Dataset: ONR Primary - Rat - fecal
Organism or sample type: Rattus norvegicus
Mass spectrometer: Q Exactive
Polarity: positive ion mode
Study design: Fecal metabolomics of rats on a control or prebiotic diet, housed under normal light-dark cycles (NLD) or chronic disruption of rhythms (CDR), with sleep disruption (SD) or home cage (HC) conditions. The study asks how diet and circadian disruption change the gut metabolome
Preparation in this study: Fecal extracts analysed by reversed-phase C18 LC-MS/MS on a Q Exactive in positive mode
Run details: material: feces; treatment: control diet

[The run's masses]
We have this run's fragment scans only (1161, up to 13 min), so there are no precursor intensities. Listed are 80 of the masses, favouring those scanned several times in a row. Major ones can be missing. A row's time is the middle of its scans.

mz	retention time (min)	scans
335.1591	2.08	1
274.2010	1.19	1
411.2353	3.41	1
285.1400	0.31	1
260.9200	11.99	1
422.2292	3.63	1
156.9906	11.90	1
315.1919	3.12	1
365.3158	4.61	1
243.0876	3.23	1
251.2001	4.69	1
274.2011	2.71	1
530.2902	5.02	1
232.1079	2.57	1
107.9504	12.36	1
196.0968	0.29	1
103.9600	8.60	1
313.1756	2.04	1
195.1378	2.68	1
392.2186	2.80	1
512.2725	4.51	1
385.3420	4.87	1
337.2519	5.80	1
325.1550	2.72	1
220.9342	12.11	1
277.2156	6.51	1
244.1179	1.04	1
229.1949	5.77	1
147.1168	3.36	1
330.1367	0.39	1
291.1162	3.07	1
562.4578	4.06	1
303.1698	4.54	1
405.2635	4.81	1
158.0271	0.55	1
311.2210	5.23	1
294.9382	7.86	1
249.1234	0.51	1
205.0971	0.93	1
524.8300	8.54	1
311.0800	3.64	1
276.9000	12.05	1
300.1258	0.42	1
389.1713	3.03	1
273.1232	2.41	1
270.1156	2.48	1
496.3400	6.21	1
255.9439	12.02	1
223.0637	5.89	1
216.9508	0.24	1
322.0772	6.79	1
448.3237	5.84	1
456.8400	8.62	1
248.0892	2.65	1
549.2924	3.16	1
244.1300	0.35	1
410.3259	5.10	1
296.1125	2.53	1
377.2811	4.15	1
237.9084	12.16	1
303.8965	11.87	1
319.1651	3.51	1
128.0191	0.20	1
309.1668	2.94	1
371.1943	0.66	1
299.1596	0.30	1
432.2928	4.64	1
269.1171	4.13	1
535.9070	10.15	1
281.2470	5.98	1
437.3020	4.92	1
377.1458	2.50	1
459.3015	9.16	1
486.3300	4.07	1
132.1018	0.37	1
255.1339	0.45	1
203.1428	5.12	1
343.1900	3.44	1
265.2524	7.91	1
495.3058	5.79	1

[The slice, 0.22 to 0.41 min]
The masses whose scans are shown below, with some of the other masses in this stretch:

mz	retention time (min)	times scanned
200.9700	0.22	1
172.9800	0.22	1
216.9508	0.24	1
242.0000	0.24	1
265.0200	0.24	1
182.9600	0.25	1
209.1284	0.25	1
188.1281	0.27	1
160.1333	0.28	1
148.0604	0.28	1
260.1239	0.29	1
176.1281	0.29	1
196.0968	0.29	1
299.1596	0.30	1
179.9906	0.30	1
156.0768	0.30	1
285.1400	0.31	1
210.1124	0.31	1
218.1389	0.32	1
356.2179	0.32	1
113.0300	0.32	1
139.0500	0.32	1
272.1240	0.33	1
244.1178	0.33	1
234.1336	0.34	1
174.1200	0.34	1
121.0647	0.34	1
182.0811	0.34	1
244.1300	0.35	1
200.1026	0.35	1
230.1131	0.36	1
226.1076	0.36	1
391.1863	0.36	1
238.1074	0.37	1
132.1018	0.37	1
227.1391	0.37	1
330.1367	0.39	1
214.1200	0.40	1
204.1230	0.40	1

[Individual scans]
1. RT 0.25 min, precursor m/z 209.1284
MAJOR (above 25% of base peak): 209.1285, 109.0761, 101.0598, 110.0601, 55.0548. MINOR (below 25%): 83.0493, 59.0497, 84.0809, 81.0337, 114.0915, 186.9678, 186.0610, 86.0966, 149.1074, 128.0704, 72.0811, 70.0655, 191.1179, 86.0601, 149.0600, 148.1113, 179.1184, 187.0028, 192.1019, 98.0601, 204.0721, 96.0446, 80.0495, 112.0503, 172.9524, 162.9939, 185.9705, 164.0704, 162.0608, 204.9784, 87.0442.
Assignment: Ion formula probably C11H17N2O2+.
Peak assignments: 55.0548: C4H7+; 59.0497: C3H7O+; 81.0337: C5H5O+; 83.0493: C5H7O+; 84.0809: C5H10N+; 101.0598: C5H9O2+; 109.0761: C6H9N2+; 110.0601: C6H8NO+ loss of C5H9NO; 114.0915: C6H12NO+ loss of C5H5NO; 209.1285: precursor

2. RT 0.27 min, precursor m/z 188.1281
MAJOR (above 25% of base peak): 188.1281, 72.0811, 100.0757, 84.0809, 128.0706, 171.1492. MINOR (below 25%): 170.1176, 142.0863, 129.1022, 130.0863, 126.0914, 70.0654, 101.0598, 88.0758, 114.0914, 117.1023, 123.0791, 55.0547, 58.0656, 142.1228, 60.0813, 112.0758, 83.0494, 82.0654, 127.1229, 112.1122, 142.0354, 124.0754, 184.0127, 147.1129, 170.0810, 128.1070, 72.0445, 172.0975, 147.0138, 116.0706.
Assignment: Likely formula C9H17NO3 ([M+H]+, ion C9H18NO3+).
Peak assignments: 55.0547: C4H7+; 58.0656: C3H8N+; 60.0813: C3H10N+; 70.0654: C4H8N+; 72.0445: C3H6NO+; 72.0811: C4H10N+; 82.0654: C5H8N+; 83.0494: C5H7O+; 84.0809: C5H10N+; 88.0758: C4H10NO+; 100.0757: C5H10NO+ loss of C4H8O2; 101.0598: C5H9O2+ loss of C4H9NO; 112.0758: C6H10NO+ loss of C3H8O2; 112.1122: C7H14N+ loss of C2H4O3; 114.0914: C6H12NO+ loss of C3H6O2; 124.0754: C7H10NO+; 126.0914: C7H12NO+ loss of C2H6O2; 128.0706: C6H10NO2+ loss of C3H8O; 128.1070: C7H14NO+ loss of C2H4O2; 130.0863: C6H12NO2+ loss of C3H6O; 142.0863: C7H12NO2+ loss of C2H6O; 142.1228: C8H16NO+ loss of CH2O2; 170.1176: C9H16NO2+ loss of H2O; 172.0975: C8H14NO3+ loss of CH4; 188.1281: precursor

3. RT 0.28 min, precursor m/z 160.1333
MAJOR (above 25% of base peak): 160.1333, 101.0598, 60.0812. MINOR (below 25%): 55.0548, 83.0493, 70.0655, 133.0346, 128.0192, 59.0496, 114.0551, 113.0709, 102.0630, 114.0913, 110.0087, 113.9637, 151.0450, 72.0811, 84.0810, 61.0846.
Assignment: Composition C8H18NO2+; not identified further.
Peak assignments: 55.0548: C4H7+; 60.0812: C3H10N+; 70.0655: C4H8N+ loss of C4H10O2; 83.0493: C5H7O+; 101.0598: C5H9O2+ loss of C3H9N; 160.1333: precursor

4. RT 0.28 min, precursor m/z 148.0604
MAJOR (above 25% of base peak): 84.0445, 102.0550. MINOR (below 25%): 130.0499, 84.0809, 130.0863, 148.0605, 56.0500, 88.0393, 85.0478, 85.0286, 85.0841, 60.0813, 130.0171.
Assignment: glutamic acid, C5H9NO4, [M+H]+, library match (level 2). SMILES NC(CCC(=O)O)C(=O)O.
Peak assignments: 56.0500: C3H6N+ loss of C2H4O4; 84.0445: C4H6NO+ loss of CH2O2 + H2O; 85.0286: C4H5O2+ loss of CH5NO2; 102.0550: C4H8NO2+ loss of CH2O2; 130.0499: C5H8NO3+ loss of H2O; 148.0605: precursor

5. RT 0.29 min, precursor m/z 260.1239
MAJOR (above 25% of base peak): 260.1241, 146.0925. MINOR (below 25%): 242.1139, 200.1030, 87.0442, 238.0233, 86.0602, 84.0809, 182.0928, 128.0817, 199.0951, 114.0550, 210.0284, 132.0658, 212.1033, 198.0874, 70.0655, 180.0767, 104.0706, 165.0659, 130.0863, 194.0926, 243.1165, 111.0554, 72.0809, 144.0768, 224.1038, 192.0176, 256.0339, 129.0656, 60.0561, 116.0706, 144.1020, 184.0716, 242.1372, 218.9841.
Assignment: Composition C10H18N3O5+; not identified further.
Peak assignments: 70.0655: C4H8N+; 84.0809: C5H10N+; 86.0602: C4H8NO+; 87.0442: C4H7O2+; 104.0706: C4H10NO2+; 114.0550: C5H8NO2+; 128.0817: C5H10N3O+; 130.0863: C6H12NO2+; 132.0658: C5H10NO3+; 146.0925: C5H12N3O2+; 165.0659: C8H9N2O2+; 180.0767: C8H10N3O2+; 182.0928: C8H12N3O2+ loss of C2H6O3; 194.0926: C9H12N3O2+; 198.0874: C8H12N3O3+ loss of C2H6O2; 200.1030: C8H14N3O3+ loss of C2H4O2; 212.1033: C9H14N3O3+ loss of CH4O2; 242.1139: C10H16N3O4+ loss of H2O; 260.1241: precursor

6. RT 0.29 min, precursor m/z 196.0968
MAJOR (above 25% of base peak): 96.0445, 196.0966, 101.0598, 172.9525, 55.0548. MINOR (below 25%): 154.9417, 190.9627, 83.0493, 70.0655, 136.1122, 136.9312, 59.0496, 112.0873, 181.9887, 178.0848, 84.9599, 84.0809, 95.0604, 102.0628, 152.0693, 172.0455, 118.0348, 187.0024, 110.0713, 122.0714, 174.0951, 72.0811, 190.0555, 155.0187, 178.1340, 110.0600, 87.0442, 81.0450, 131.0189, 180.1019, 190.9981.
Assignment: Composition C10H14NO3+; not identified further.
Peak assignments: 55.0548: C4H7+; 59.0496: C3H7O+; 70.0655: C4H8N+; 83.0493: C5H7O+; 96.0445: C5H6NO+; 101.0598: C5H9O2+ loss of C5H5NO; 196.0966: precursor
Structure candidates for C10H13NO3 [M+H]+, most likely first: 5-(4-oxo-1-pyridinyl)pentanoic acid, O=C(O)CCCCn1ccc(=O)cc1, p=0.14; O=C([O-])CCCC[n+]1cccc(O)c1 (in silico), p=0.03; not listed, p=0.83

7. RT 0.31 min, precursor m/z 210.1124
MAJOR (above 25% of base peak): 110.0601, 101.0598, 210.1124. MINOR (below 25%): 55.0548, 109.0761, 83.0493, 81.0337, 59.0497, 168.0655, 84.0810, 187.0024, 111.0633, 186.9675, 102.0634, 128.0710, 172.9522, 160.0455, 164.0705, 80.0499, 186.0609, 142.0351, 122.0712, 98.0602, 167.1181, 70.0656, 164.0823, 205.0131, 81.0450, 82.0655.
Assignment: Composition C11H16NO3+; not identified further.
Peak assignments: 55.0548: C4H7+; 59.0497: C3H7O+; 81.0337: C5H5O+; 83.0493: C5H7O+; 101.0598: C5H9O2+; 110.0601: C6H8NO+; 210.1124: precursor
Structure candidates for C11H15NO3 [M+H]+, most likely first: 5-(4-methyl-2-oxo-1-pyridinyl)pentanoic acid, Cc1ccn(CCCCC(=O)O)c(=O)c1, p=0.06; 5-(3-methyl-2-oxo-1-pyridinyl)pentanoic acid, Cc1cccn(CCCCC(=O)O)c1=O, p=0.04; not listed, p=0.90

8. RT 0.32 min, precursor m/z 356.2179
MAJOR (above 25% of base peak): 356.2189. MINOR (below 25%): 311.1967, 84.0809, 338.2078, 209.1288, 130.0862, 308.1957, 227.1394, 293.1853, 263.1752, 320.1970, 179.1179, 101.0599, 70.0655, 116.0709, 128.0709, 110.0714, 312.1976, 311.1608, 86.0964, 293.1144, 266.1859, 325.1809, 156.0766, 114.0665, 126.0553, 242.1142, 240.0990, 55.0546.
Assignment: Likely formula C17H29N3O5 ([M+H]+, ion C17H30N3O5+).
Peak assignments: 70.0655: C4H8N+; 84.0809: C5H10N+; 101.0599: C5H9O2+; 110.0714: C5H8N3+; 116.0709: C5H10NO2+; 128.0709: C6H10NO2+; 130.0862: C6H12NO2+; 179.1179: C10H15N2O+; 209.1288: C11H17N2O2+; 227.1394: C11H19N2O3+; 263.1752: C15H23N2O2+ loss of C2H7NO3; 293.1853: C16H25N2O3+ loss of CH5NO2; 311.1967: C16H27N2O4+ loss of CH3NO; 320.1970: C17H26N3O3+ loss of 2 H2O; 338.2078: C17H28N3O4+ loss of H2O; 356.2189: precursor
Structure candidates for C17H29N3O5 [M+H]+, most likely first: NC(CCCCN=C1CNCC(CC=CCC(=O)O)C1CO)C(=O)O (in silico), p=0.15; not listed, p=0.85

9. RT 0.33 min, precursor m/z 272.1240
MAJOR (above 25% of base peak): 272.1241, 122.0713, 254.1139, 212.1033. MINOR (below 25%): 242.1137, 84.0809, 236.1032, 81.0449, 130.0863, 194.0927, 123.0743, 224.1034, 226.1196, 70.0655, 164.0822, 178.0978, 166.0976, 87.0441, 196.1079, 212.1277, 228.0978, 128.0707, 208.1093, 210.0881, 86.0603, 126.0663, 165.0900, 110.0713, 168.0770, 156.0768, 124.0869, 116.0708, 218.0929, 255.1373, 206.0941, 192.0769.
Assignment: Composition C11H18N3O5+; not identified further.
Peak assignments: 70.0655: C4H8N+; 81.0449: C4H5N2+; 84.0809: C5H10N+; 86.0603: C4H8NO+; 87.0441: C4H7O2+; 110.0713: C5H8N3+; 116.0708: C5H10NO2+; 122.0713: C6H8N3+; 124.0869: C6H10N3+; 126.0663: C5H8N3O+; 128.0707: C6H10NO2+; 130.0863: C6H12NO2+; 156.0768: C6H10N3O2+; 164.0822: C8H10N3O+; 166.0976: C8H12N3O+; 168.0770: C7H10N3O2+; 178.0978: C9H12N3O+ loss of C2H6O4; 192.0769: C9H10N3O2+; 194.0927: C9H12N3O2+ loss of C2H6O3; 196.1079: C9H14N3O2+ loss of C2H4O3; 210.0881: C9H12N3O3+ loss of C2H6O2; 212.1033: C9H14N3O3+ loss of C2H4O2; 218.0929: C11H12N3O2+ loss of 3 H2O; 224.1034: C10H14N3O3+ loss of CH4O2; 226.1196: C10H16N3O3+ loss of CH2O2; 228.0978: C9H14N3O4+ loss of C2H4O; 236.1032: C11H14N3O3+ loss of 2 H2O; 242.1137: C10H16N3O4+ loss of CH2O; 254.1139: C11H16N3O4+ loss of H2O; 272.1241: precursor

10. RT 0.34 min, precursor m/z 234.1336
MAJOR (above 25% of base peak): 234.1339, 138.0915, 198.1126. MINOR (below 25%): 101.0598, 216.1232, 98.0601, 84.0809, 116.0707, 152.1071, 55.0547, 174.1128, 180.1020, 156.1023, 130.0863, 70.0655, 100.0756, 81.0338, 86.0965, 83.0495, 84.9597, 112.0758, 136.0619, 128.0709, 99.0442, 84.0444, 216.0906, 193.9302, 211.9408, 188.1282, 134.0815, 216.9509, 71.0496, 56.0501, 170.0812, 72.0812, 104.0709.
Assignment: Likely formula C10H19NO5 ([M+H]+, ion C10H20NO5+).
Peak assignments: 55.0547: C4H7+; 70.0655: C4H8N+; 71.0496: C4H7O+; 81.0338: C5H5O+; 83.0495: C5H7O+; 84.0444: C4H6NO+; 84.0809: C5H10N+; 86.0965: C5H12N+; 98.0601: C5H8NO+; 99.0442: C5H7O2+; 100.0756: C5H10NO+; 101.0598: C5H9O2+; 112.0758: C6H10NO+; 116.0707: C5H10NO2+; 128.0709: C6H10NO2+; 130.0863: C6H12NO2+; 134.0815: C5H12NO3+; 138.0915: C8H12NO+; 152.1071: C9H14NO+; 156.1023: C8H14NO2+ loss of C2H6O3; 174.1128: C8H16NO3+ loss of C2H4O2; 180.1020: C10H14NO2+ loss of 3 H2O; 188.1282: C9H18NO3+ loss of CH2O2; 198.1126: C10H16NO3+ loss of 2 H2O; 216.1232: C10H18NO4+ loss of H2O; 234.1339: precursor

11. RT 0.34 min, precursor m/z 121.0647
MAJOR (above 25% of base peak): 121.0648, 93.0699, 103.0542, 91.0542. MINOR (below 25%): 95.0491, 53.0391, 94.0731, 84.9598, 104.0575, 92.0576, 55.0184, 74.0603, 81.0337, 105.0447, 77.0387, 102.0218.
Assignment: Composition C8H9O+; not identified further.
Peak assignments: 53.0391: C4H5+ loss of C4H4O; 91.0542: C7H7+ loss of CH2O; 93.0699: C7H9+ loss of CO; 95.0491: C6H7O+ loss of C2H2; 103.0542: C8H7+ loss of H2O; 121.0648: precursor

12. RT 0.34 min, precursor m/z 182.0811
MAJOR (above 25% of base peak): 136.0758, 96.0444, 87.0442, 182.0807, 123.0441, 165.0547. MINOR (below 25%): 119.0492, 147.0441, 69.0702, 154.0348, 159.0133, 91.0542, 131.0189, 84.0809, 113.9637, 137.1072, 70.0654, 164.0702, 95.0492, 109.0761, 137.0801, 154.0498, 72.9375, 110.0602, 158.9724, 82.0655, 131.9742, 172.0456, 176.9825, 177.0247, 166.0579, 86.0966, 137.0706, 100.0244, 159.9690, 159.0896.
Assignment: C9H11NO3, [M+H]+: Tyrosine or an isomer (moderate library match). NC(Cc1ccc(O)cc1)C(=O)O.
Peak assignments: 91.0542: C7H7+ loss of C2H5NO3; 95.0492: C6H7O+ loss of C3H5NO2; 119.0492: C8H7O+ loss of CH5NO2; 123.0441: C7H7O2+ loss of C2H5NO; 136.0758: C8H10NO+ loss of CH2O2; 147.0441: C9H7O2+ loss of H2O + NH3; 165.0547: C9H9O3+ loss of NH3; 182.0807: precursor

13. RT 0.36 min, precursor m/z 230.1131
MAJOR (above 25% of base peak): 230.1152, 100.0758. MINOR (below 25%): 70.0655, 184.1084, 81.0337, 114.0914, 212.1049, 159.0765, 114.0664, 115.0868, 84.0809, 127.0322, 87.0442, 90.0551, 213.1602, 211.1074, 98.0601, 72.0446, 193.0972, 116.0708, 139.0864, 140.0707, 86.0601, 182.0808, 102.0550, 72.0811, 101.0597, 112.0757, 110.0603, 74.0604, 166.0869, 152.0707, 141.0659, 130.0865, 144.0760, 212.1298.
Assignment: Composition C9H16N3O4+; not identified further.
Peak assignments: 70.0655: C4H8N+; 72.0446: C3H6NO+; 81.0337: C5H5O+; 84.0809: C5H10N+; 87.0442: C4H7O2+; 90.0551: C3H8NO2+; 98.0601: C5H8NO+; 100.0758: C5H10NO+; 114.0664: C4H8N3O+; 114.0914: C6H12NO+; 115.0868: C5H11N2O+; 159.0765: C6H11N2O3+ loss of C3H5NO; 184.1084: C8H14N3O2+ loss of CH2O2; 230.1152: precursor

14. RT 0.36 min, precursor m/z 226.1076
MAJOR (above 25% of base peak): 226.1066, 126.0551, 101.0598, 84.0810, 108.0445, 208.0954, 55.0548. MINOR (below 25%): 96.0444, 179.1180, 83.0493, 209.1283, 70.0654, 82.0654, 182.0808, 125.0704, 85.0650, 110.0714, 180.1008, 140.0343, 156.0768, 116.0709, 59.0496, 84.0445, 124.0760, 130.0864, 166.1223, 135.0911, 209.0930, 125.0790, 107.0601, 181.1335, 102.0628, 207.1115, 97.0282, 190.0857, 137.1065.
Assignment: Likely formula C11H15NO4 ([M+H]+, ion C11H16NO4+).
Peak assignments: 55.0548: C4H7+; 59.0496: C3H7O+; 70.0654: C4H8N+; 82.0654: C5H8N+; 83.0493: C5H7O+; 84.0445: C4H6NO+; 84.0810: C5H10N+; 85.0650: C5H9O+; 96.0444: C5H6NO+; 101.0598: C5H9O2+; 108.0445: C6H6NO+; 116.0709: C5H10NO2+; 124.0760: C7H10NO+; 126.0551: C6H8NO2+; 130.0864: C6H12NO2+ loss of C5H4O2; 140.0343: C6H6NO3+ loss of C5H10O; 182.0808: C9H12NO3+ loss of C2H4O; 226.1066: precursor

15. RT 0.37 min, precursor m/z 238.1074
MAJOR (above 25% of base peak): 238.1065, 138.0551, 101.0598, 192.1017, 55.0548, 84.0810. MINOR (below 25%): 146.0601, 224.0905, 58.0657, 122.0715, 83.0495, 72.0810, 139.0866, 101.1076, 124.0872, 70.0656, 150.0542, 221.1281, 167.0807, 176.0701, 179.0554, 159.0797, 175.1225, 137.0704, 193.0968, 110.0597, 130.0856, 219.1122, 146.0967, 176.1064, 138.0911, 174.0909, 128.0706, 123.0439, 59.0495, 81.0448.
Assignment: Likely formula C12H15NO4 ([M+H]+, ion C12H16NO4+).
Peak assignments: 55.0548: C4H7+; 58.0657: C3H8N+; 59.0495: C3H7O+; 70.0656: C4H8N+; 72.0810: C4H10N+; 83.0495: C5H7O+; 84.0810: C5H10N+; 101.0598: C5H9O2+; 110.0597: C6H8NO+; 123.0439: C7H7O2+; 128.0706: C6H10NO2+; 130.0856: C6H12NO2+; 138.0551: C7H8NO2+; 138.0911: C8H12NO+; 146.0601: C9H8NO+ loss of C3H8O3; 146.0967: C10H12N+ loss of C2H4O4; 150.0542: C8H8NO2+ loss of C4H8O2; 159.0797: C11H11O+ loss of CH5NO3; 174.0909: C11H12NO+ loss of CH2O2 + H2O; 176.0701: C10H10NO2+ loss of C2H6O2; 176.1064: C11H14NO+ loss of CH2O3; 192.1017: C11H14NO2+ loss of CH2O2; 238.1065: precursor

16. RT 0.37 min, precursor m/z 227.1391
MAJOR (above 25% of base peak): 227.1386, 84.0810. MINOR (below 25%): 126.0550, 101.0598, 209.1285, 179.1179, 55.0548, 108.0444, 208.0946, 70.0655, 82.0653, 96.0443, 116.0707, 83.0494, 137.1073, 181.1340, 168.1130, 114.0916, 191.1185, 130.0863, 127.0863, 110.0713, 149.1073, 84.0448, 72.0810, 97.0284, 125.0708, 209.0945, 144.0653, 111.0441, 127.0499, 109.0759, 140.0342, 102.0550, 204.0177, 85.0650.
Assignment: Composition C11H19N2O3+; not identified further.
Peak assignments: 55.0548: C4H7+; 70.0655: C4H8N+; 82.0653: C5H8N+; 83.0494: C5H7O+; 84.0810: C5H10N+; 96.0443: C5H6NO+; 101.0598: C5H9O2+; 108.0444: C6H6NO+; 116.0707: C5H10NO2+; 126.0550: C6H8NO2+; 137.1073: C8H13N2+ loss of C3H6O3; 179.1179: C10H15N2O+ loss of CH4O2; 181.1340: C10H17N2O+ loss of CH2O2; 209.1285: C11H17N2O2+ loss of H2O; 227.1386: precursor

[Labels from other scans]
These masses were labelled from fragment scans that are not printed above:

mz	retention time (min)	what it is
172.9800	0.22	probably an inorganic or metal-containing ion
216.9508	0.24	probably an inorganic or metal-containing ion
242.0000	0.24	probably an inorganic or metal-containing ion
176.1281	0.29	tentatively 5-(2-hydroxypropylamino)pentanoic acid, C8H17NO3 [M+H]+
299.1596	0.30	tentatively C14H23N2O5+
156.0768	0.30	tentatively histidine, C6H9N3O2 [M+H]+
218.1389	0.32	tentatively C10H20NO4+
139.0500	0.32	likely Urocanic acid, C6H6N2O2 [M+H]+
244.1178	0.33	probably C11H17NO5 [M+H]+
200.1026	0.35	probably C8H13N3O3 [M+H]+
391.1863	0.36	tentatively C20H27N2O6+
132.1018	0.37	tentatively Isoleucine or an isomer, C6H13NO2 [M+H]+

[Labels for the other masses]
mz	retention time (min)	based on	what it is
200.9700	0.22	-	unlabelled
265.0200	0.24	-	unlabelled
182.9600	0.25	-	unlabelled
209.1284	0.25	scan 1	tentatively C11H17N2O2+
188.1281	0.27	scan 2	probably C9H17NO3 [M+H]+
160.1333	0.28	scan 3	C8H18NO2+
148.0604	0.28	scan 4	putatively glutamic acid, C5H9NO4 [M+H]+
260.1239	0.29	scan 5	C10H18N3O5+
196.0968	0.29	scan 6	C10H14NO3+
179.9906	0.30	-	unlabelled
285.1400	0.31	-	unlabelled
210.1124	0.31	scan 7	C11H16NO3+
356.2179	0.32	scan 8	probably C17H29N3O5 [M+H]+
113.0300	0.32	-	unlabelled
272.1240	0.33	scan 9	C11H18N3O5+
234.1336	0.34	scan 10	probably C10H19NO5 [M+H]+
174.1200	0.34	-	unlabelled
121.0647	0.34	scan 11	C8H9O+
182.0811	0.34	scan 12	tentatively Tyrosine or an isomer, C9H11NO3 [M+H]+
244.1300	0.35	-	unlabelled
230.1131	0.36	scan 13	C9H16N3O4+
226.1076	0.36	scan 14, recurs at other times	probably C11H15NO4 [M+H]+ (perhaps background, or a peak's tail)
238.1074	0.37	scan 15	probably C12H15NO4 [M+H]+
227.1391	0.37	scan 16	C11H19N2O3+
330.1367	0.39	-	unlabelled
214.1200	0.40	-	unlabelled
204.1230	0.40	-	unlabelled